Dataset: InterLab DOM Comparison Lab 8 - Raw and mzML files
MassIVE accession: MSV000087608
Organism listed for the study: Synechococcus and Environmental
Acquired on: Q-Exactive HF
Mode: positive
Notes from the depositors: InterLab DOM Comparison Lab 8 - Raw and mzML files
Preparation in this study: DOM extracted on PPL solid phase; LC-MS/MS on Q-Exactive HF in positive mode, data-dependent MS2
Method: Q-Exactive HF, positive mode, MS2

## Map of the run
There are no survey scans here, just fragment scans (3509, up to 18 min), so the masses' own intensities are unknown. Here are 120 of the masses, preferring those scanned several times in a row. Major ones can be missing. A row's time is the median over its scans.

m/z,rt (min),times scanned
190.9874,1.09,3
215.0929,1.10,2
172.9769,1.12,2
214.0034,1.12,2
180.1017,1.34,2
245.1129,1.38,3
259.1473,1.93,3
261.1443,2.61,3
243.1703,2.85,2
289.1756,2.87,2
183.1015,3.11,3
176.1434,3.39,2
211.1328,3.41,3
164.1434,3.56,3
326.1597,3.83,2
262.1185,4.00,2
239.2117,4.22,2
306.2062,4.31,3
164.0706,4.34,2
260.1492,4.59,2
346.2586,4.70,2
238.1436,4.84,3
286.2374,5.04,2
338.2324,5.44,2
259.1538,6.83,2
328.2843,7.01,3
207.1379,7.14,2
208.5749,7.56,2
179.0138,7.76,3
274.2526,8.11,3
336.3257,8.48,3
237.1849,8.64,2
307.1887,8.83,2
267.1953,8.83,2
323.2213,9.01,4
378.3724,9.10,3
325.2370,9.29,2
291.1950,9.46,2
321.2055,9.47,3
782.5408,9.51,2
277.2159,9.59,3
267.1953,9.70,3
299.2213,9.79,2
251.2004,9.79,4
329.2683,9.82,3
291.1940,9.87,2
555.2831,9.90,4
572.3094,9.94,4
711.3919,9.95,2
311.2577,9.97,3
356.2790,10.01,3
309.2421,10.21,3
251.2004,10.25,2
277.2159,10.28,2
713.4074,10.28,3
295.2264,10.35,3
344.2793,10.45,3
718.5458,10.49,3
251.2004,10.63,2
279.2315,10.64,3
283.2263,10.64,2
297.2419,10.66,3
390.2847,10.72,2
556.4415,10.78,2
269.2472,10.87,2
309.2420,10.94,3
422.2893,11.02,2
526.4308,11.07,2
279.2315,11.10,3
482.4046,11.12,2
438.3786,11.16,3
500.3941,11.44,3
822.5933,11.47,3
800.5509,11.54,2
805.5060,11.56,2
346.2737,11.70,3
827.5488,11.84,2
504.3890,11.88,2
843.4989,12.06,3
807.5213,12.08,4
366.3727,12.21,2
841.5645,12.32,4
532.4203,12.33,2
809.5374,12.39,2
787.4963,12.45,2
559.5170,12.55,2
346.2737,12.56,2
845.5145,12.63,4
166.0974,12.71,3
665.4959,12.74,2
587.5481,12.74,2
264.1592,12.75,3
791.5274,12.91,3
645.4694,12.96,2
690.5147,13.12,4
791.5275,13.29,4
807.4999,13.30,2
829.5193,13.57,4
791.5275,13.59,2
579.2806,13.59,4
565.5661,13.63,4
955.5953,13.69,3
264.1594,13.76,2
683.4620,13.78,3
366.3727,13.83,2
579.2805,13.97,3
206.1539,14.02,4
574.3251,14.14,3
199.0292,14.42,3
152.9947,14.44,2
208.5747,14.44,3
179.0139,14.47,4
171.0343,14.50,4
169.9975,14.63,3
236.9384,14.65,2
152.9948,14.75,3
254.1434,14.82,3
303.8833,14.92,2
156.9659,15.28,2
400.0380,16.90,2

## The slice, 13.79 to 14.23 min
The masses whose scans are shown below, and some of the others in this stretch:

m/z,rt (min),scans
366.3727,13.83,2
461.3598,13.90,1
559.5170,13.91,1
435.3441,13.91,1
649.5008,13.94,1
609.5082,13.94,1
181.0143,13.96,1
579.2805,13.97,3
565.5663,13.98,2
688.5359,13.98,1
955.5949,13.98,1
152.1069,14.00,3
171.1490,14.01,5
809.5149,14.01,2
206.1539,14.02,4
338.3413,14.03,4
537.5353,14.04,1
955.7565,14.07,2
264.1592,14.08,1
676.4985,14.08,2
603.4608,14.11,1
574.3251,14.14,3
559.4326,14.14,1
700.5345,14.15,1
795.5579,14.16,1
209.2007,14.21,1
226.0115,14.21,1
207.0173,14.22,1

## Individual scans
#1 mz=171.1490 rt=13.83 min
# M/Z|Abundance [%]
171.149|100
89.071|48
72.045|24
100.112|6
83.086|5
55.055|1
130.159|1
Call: Likely formula C9H18N2O ([M+H]+, ion C9H19N2O+).
Peaks:
  171.149 C9H19N2O+ (precursor)
  100.112 C6H14N+ loss of C3H5NO
  89.071 C3H9N2O+ loss of C6H10
  83.086 C6H11+ loss of C3H8N2O
  72.045 C3H6NO+ loss of C6H13N
Candidates for C9H18N2O [M+H]+, with the chance of each:
  3-Cyclohexyl-1,1-dimethylurea, CN(C)C(=O)NC1CCCCC1 0.28
  none of these 0.72

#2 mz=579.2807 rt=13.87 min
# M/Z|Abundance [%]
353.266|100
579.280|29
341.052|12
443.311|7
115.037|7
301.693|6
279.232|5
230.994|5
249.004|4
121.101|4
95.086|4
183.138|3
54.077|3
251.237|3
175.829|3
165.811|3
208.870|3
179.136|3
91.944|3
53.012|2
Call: A weak lead: SQMG 16:0, C25H48O11S, [M+Na]+.
Peaks:
  579.280 C25H48NaO11S+ (precursor)
  353.266 C19H38NaO4+
  341.052 C9H18NaO10S+
  279.232 C18H31O2+
  115.037 C3H8NaO3+

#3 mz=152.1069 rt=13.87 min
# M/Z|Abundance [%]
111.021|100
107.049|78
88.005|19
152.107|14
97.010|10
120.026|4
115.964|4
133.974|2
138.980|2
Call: Best ion formula, uncertain: C9H14NO+. Some main peaks are unassigned, so the spectrum may be mixed.

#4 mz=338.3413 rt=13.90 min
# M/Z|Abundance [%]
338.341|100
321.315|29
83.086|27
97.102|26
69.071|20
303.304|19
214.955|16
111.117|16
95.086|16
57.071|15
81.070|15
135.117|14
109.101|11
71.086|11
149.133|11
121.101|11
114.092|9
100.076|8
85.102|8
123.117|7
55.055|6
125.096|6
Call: Likely formula C22H43NO ([M+H]+, ion C22H44NO+). Likely class: Fatty Acyls.
Peaks:
  338.341 C22H44NO+ (precursor)
  321.315 C22H41O+ loss of NH3
  303.304 C22H39+ loss of H2O + NH3
  149.133 C11H17+
  135.117 C10H15+
  125.096 C8H13O+
  123.117 C9H15+
  121.101 C9H13+
  114.092 C6H12NO+
  111.117 C8H15+
  109.101 C8H13+
  100.076 C5H10NO+
  97.102 C7H13+
  95.086 C7H11+
  85.102 C6H13+
  83.086 C6H11+
  81.070 C6H9+
  71.086 C5H11+
  69.071 C5H9+
  57.071 C4H9+
  55.055 C4H7+

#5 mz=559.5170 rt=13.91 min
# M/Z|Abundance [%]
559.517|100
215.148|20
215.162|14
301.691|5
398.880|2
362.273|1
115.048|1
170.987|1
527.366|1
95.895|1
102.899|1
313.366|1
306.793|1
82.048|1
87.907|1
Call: Ion formula C34H68N2NaO2+; adduct and structure open. Another ion of the same compound would help confirm this.

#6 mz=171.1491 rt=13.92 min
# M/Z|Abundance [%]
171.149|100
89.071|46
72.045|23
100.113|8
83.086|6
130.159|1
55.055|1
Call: Likely formula C9H18N2O ([M+H]+, ion C9H19N2O+).
Peaks:
  171.149 C9H19N2O+ (precursor)
  100.113 C6H14N+ loss of C3H5NO
  89.071 C3H9N2O+ loss of C6H10
  83.086 C6H11+ loss of C3H8N2O
  72.045 C3H6NO+ loss of C6H13N
Candidates for C9H18N2O [M+H]+, with the chance of each:
  3-Cyclohexyl-1,1-dimethylurea, CN(C)C(=O)NC1CCCCC1 0.28
  none of these 0.72

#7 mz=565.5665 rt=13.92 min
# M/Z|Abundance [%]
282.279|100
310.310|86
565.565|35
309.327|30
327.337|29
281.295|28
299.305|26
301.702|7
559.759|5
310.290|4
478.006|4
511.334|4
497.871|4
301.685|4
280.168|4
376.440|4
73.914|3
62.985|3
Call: [M+H]+ of C36H72N2O2; probably N-[2-(hexadecanoylamino)ethyl]octadecanamide, CCCCCCCCCCCCCCCCCC(=O)NCCNC(=O)CCCCCCCCCCCCCCC or a near isomer. Likely class: Fatty Acyls.
Peaks:
  565.565 C36H73N2O2+ (precursor)
  310.310 C20H40NO+
  309.327 C20H41N2+
  282.279 C18H36NO+
  281.295 C18H37N2+

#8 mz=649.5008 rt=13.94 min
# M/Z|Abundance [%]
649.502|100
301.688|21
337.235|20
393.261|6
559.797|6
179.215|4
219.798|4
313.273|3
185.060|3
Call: Best ion formula, uncertain: C37H70NaO7+. A better scan would help confirm this.

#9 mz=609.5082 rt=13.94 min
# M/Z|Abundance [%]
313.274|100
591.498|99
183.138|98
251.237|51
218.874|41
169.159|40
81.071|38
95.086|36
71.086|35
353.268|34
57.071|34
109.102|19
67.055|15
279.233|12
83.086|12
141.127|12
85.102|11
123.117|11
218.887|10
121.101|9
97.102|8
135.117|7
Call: Likely formula C37H68O6 ([M+H]+, ion C37H69O6+). Likely class: Glycerolipids.
Peaks:
  591.498 C37H67O5+ loss of H2O
  353.268 C21H37O4+
  313.274 C19H37O3+
  279.233 C18H31O2+
  251.237 C17H31O+
  183.138 C11H19O2+
  169.159 C11H21O+
  141.127 C9H17O+
  135.117 C10H15+
  123.117 C9H15+
  121.101 C9H13+
  109.102 C8H13+
  97.102 C7H13+
  95.086 C7H11+
  85.102 C6H13+
  83.086 C6H11+
  81.071 C6H9+
  71.086 C5H11+
  67.055 C5H7+
  57.071 C4H9+

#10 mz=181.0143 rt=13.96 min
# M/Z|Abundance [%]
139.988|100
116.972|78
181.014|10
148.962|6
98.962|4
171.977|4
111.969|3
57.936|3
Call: Reads as inorganic or metal-containing ion.

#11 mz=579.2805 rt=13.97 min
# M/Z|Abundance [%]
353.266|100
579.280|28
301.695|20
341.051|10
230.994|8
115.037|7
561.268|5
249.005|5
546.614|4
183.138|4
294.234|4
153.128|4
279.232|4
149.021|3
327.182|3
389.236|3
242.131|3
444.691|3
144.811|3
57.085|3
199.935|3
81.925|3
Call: A weak lead: SQMG 16:0, C25H48O11S, [M+Na]+.
Peaks:
  579.280 C25H48NaO11S+ (precursor)
  353.266 C19H38NaO4+
  341.051 C9H18NaO10S+
  249.005 C6H10NaO7S+
  183.138 C11H19O2+
  115.037 C3H8NaO3+

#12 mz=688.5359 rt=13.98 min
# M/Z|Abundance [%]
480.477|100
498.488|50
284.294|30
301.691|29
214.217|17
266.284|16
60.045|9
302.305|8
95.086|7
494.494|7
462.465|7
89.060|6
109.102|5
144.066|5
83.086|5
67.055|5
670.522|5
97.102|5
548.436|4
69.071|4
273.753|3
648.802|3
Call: Tentatively alpha-glucuronyl ceramide, CCCCCCCCCCCCCCCC(O)C(COC1OC(C(=O)O)C(O)C(O)C1O)NC(=O)CCCCCCCCCCCCC or a related isomer (C38H73NO9, [M+H]+). Likely class: Sphingolipids.
Peaks:
  498.488 C31H64NO3+ loss of C7H10O6
  494.494 C32H64NO2+ loss of C6H10O7
  480.477 C31H62NO2+
  284.294 C18H38NO+
  266.284 C18H36N+
  214.217 C13H28NO+
  144.066 C6H10NO3+
  109.102 C8H13+
  97.102 C7H13+
  95.086 C7H11+
  83.086 C6H11+
  69.071 C5H9+
  67.055 C5H7+
  60.045 C2H6NO+

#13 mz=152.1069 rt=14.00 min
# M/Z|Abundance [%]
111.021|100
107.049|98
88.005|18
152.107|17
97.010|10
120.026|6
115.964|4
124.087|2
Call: Best ion formula, uncertain: C9H14NO+. Some main peaks are unassigned, so the spectrum may be mixed.

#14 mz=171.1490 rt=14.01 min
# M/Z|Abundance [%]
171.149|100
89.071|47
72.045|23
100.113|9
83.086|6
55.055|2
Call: Likely formula C9H18N2O ([M+H]+, ion C9H19N2O+).
Peaks:
  171.149 C9H19N2O+ (precursor)
  100.113 C6H14N+ loss of C3H5NO
  89.071 C3H9N2O+ loss of C6H10
  83.086 C6H11+ loss of C3H8N2O
  72.045 C3H6NO+ loss of C6H13N
Candidates for C9H18N2O [M+H]+, with the chance of each:
  3-Cyclohexyl-1,1-dimethylurea, CN(C)C(=O)NC1CCCCC1 0.28
  none of these 0.72

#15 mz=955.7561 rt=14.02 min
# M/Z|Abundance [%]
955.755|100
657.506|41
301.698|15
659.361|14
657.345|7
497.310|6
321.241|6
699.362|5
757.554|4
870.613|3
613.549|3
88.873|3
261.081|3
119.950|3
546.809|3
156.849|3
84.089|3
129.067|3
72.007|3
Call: Best ion formula, uncertain: C57H104NaO9+.
Peaks:
  955.755 C57H104NaO9+ (precursor)
  657.506 C39H70NaO6+
  497.310 C25H46NaO8+
  321.241 C18H34NaO3+

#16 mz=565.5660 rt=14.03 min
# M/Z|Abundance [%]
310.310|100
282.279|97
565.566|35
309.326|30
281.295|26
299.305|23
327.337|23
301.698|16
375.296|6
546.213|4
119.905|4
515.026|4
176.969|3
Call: [M+H]+ of C36H72N2O2; probably N-[2-(hexadecanoylamino)ethyl]octadecanamide, CCCCCCCCCCCCCCCCCC(=O)NCCNC(=O)CCCCCCCCCCCCCCC or a near isomer. Likely class: Fatty Acyls.
Peaks:
  565.566 C36H73N2O2+ (precursor)
  327.337 C20H43N2O+
  310.310 C20H40NO+
  282.279 C18H36NO+
  281.295 C18H37N2+

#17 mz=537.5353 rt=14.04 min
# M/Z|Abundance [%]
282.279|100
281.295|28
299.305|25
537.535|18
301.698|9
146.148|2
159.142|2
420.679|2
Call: [M+H]+ of C34H68N2O2; probably N-[2-(hexadecanoylamino)ethyl]hexadecanamide, CCCCCCCCCCCCCCCC(=O)NCCNC(=O)CCCCCCCCCCCCCCC or a near isomer. Likely class: Fatty Acyls.
Peaks:
  537.535 C34H69N2O2+ (precursor)
  299.305 C18H39N2O+
  282.279 C18H36NO+
  281.295 C18H37N2+

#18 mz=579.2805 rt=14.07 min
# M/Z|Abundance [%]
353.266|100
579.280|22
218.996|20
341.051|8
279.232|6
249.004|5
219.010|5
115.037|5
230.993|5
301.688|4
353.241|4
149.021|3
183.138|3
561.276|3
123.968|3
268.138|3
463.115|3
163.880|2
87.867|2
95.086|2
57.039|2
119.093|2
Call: A weak lead: SQMG 16:0, C25H48O11S, [M+Na]+.
Peaks:
  579.280 C25H48NaO11S+ (precursor)
  353.266 C19H38NaO4+
  279.232 C18H31O2+
  218.996 C7H7O6S+
  115.037 C3H8NaO3+

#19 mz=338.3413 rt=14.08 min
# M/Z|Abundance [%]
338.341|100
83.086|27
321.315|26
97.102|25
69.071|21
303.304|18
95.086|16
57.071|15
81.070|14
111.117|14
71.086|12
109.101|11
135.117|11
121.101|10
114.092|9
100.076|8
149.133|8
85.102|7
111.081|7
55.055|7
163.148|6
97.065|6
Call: Likely formula C22H43NO ([M+H]+, ion C22H44NO+). Likely class: Fatty Acyls.
Peaks:
  338.341 C22H44NO+ (precursor)
  321.315 C22H41O+ loss of NH3
  303.304 C22H39+ loss of H2O + NH3
  163.148 C12H19+
  149.133 C11H17+
  135.117 C10H15+
  121.101 C9H13+
  114.092 C6H12NO+
  111.117 C8H15+
  111.081 C7H11O+
  109.101 C8H13+
  100.076 C5H10NO+
  97.102 C7H13+
  97.065 C6H9O+
  95.086 C7H11+
  85.102 C6H13+
  83.086 C6H11+
  81.070 C6H9+
  71.086 C5H11+
  69.071 C5H9+
  57.071 C4H9+
  55.055 C4H7+

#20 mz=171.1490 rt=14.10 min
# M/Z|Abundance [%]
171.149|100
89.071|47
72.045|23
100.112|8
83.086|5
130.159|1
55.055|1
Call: Likely formula C9H18N2O ([M+H]+, ion C9H19N2O+).
Peaks:
  171.149 C9H19N2O+ (precursor)
  100.112 C6H14N+ loss of C3H5NO
  89.071 C3H9N2O+ loss of C6H10
  83.086 C6H11+ loss of C3H8N2O
  72.045 C3H6NO+ loss of C6H13N
Candidates for C9H18N2O [M+H]+, with the chance of each:
  3-Cyclohexyl-1,1-dimethylurea, CN(C)C(=O)NC1CCCCC1 0.28
  none of these 0.72

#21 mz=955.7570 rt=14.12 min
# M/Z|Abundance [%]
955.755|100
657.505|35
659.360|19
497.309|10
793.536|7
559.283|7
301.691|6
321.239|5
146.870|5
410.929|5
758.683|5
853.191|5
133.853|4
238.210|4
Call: Best ion formula, uncertain: C57H104NaO9+.

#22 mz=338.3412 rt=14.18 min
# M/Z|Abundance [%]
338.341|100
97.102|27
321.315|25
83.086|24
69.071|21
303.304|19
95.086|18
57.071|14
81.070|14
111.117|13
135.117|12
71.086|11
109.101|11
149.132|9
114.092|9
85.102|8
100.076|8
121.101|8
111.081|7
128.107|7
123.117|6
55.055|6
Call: Likely formula C22H43NO ([M+H]+, ion C22H44NO+). Likely class: Fatty Acyls.
Peaks:
  338.341 C22H44NO+ (precursor)
  321.315 C22H41O+ loss of NH3
  303.304 C22H39+ loss of H2O + NH3
  149.132 C11H17+
  135.117 C10H15+
  128.107 C7H14NO+
  123.117 C9H15+
  121.101 C9H13+
  114.092 C6H12NO+
  111.117 C8H15+
  111.081 C7H11O+
  109.101 C8H13+
  100.076 C5H10NO+
  97.102 C7H13+
  95.086 C7H11+
  85.102 C6H13+
  83.086 C6H11+
  81.070 C6H9+
  71.086 C5H11+
  69.071 C5H9+
  57.071 C4H9+
  55.055 C4H7+

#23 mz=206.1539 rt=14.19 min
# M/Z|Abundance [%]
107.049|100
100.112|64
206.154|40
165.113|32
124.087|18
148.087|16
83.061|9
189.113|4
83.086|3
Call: Best ion formula, uncertain: C13H20NO+. This spectrum alone may not be enough to confirm it.
Peaks:
  206.154 C13H20NO+ (precursor)
  107.049 C7H7O+ loss of C6H13N
  100.112 C6H14N+ loss of C7H6O
Candidates for C13H19NO [M+H]+, with the chance of each:
  2-[(cyclohexylamino)methyl]phenol, Oc1ccccc1CNC1CCCCC1 0.33
  none of these 0.67

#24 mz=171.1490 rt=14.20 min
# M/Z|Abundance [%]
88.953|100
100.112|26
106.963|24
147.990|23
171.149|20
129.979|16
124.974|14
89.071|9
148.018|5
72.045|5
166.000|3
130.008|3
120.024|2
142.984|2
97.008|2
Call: Ion formula C9H19N2O+; adduct and structure open. A better scan would help confirm this. Some main peaks are unassigned, so the spectrum may be mixed.

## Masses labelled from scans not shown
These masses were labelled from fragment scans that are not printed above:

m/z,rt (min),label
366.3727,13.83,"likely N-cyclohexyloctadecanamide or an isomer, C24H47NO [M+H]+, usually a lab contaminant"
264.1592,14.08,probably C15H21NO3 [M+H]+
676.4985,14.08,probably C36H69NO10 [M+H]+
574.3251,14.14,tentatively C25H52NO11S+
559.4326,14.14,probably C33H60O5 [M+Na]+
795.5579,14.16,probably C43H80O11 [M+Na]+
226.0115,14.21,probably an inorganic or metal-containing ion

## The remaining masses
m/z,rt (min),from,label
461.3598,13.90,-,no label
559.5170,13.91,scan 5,probably C34H68N2NaO2+
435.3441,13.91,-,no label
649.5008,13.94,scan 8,tentatively C37H70NaO7+
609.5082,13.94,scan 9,probably C37H68O6 [M+H]+
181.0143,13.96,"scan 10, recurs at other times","probably an inorganic or metal-containing ion (perhaps background, or a peak's tail)"
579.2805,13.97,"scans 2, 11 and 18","tentatively SQMG 16:0, C25H48O11S [M+Na]+"
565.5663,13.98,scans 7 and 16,"likely N-[2-(hexadecanoylamino)ethyl]octadecanamide or an isomer, C36H72N2O2 [M+H]+, usually a lab contaminant"
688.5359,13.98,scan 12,"tentatively alpha-glucuronyl ceramide or an isomer, C38H73NO9 [M+H]+"
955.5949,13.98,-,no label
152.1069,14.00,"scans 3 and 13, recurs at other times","tentatively C9H14NO+ (the spectrum may be mixed) (perhaps background, or a peak's tail)"
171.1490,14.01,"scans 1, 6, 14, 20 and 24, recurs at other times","probably C9H18N2O [M+H]+ (perhaps background, or a peak's tail)"
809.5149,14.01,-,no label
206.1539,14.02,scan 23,tentatively C13H20NO+
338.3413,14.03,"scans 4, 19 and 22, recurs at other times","probably C22H43NO [M+H]+ (perhaps background, or a peak's tail)"
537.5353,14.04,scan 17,"likely N-[2-(hexadecanoylamino)ethyl]hexadecanamide or an isomer, C34H68N2O2 [M+H]+, usually a lab contaminant"
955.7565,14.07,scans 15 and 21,tentatively C57H104NaO9+
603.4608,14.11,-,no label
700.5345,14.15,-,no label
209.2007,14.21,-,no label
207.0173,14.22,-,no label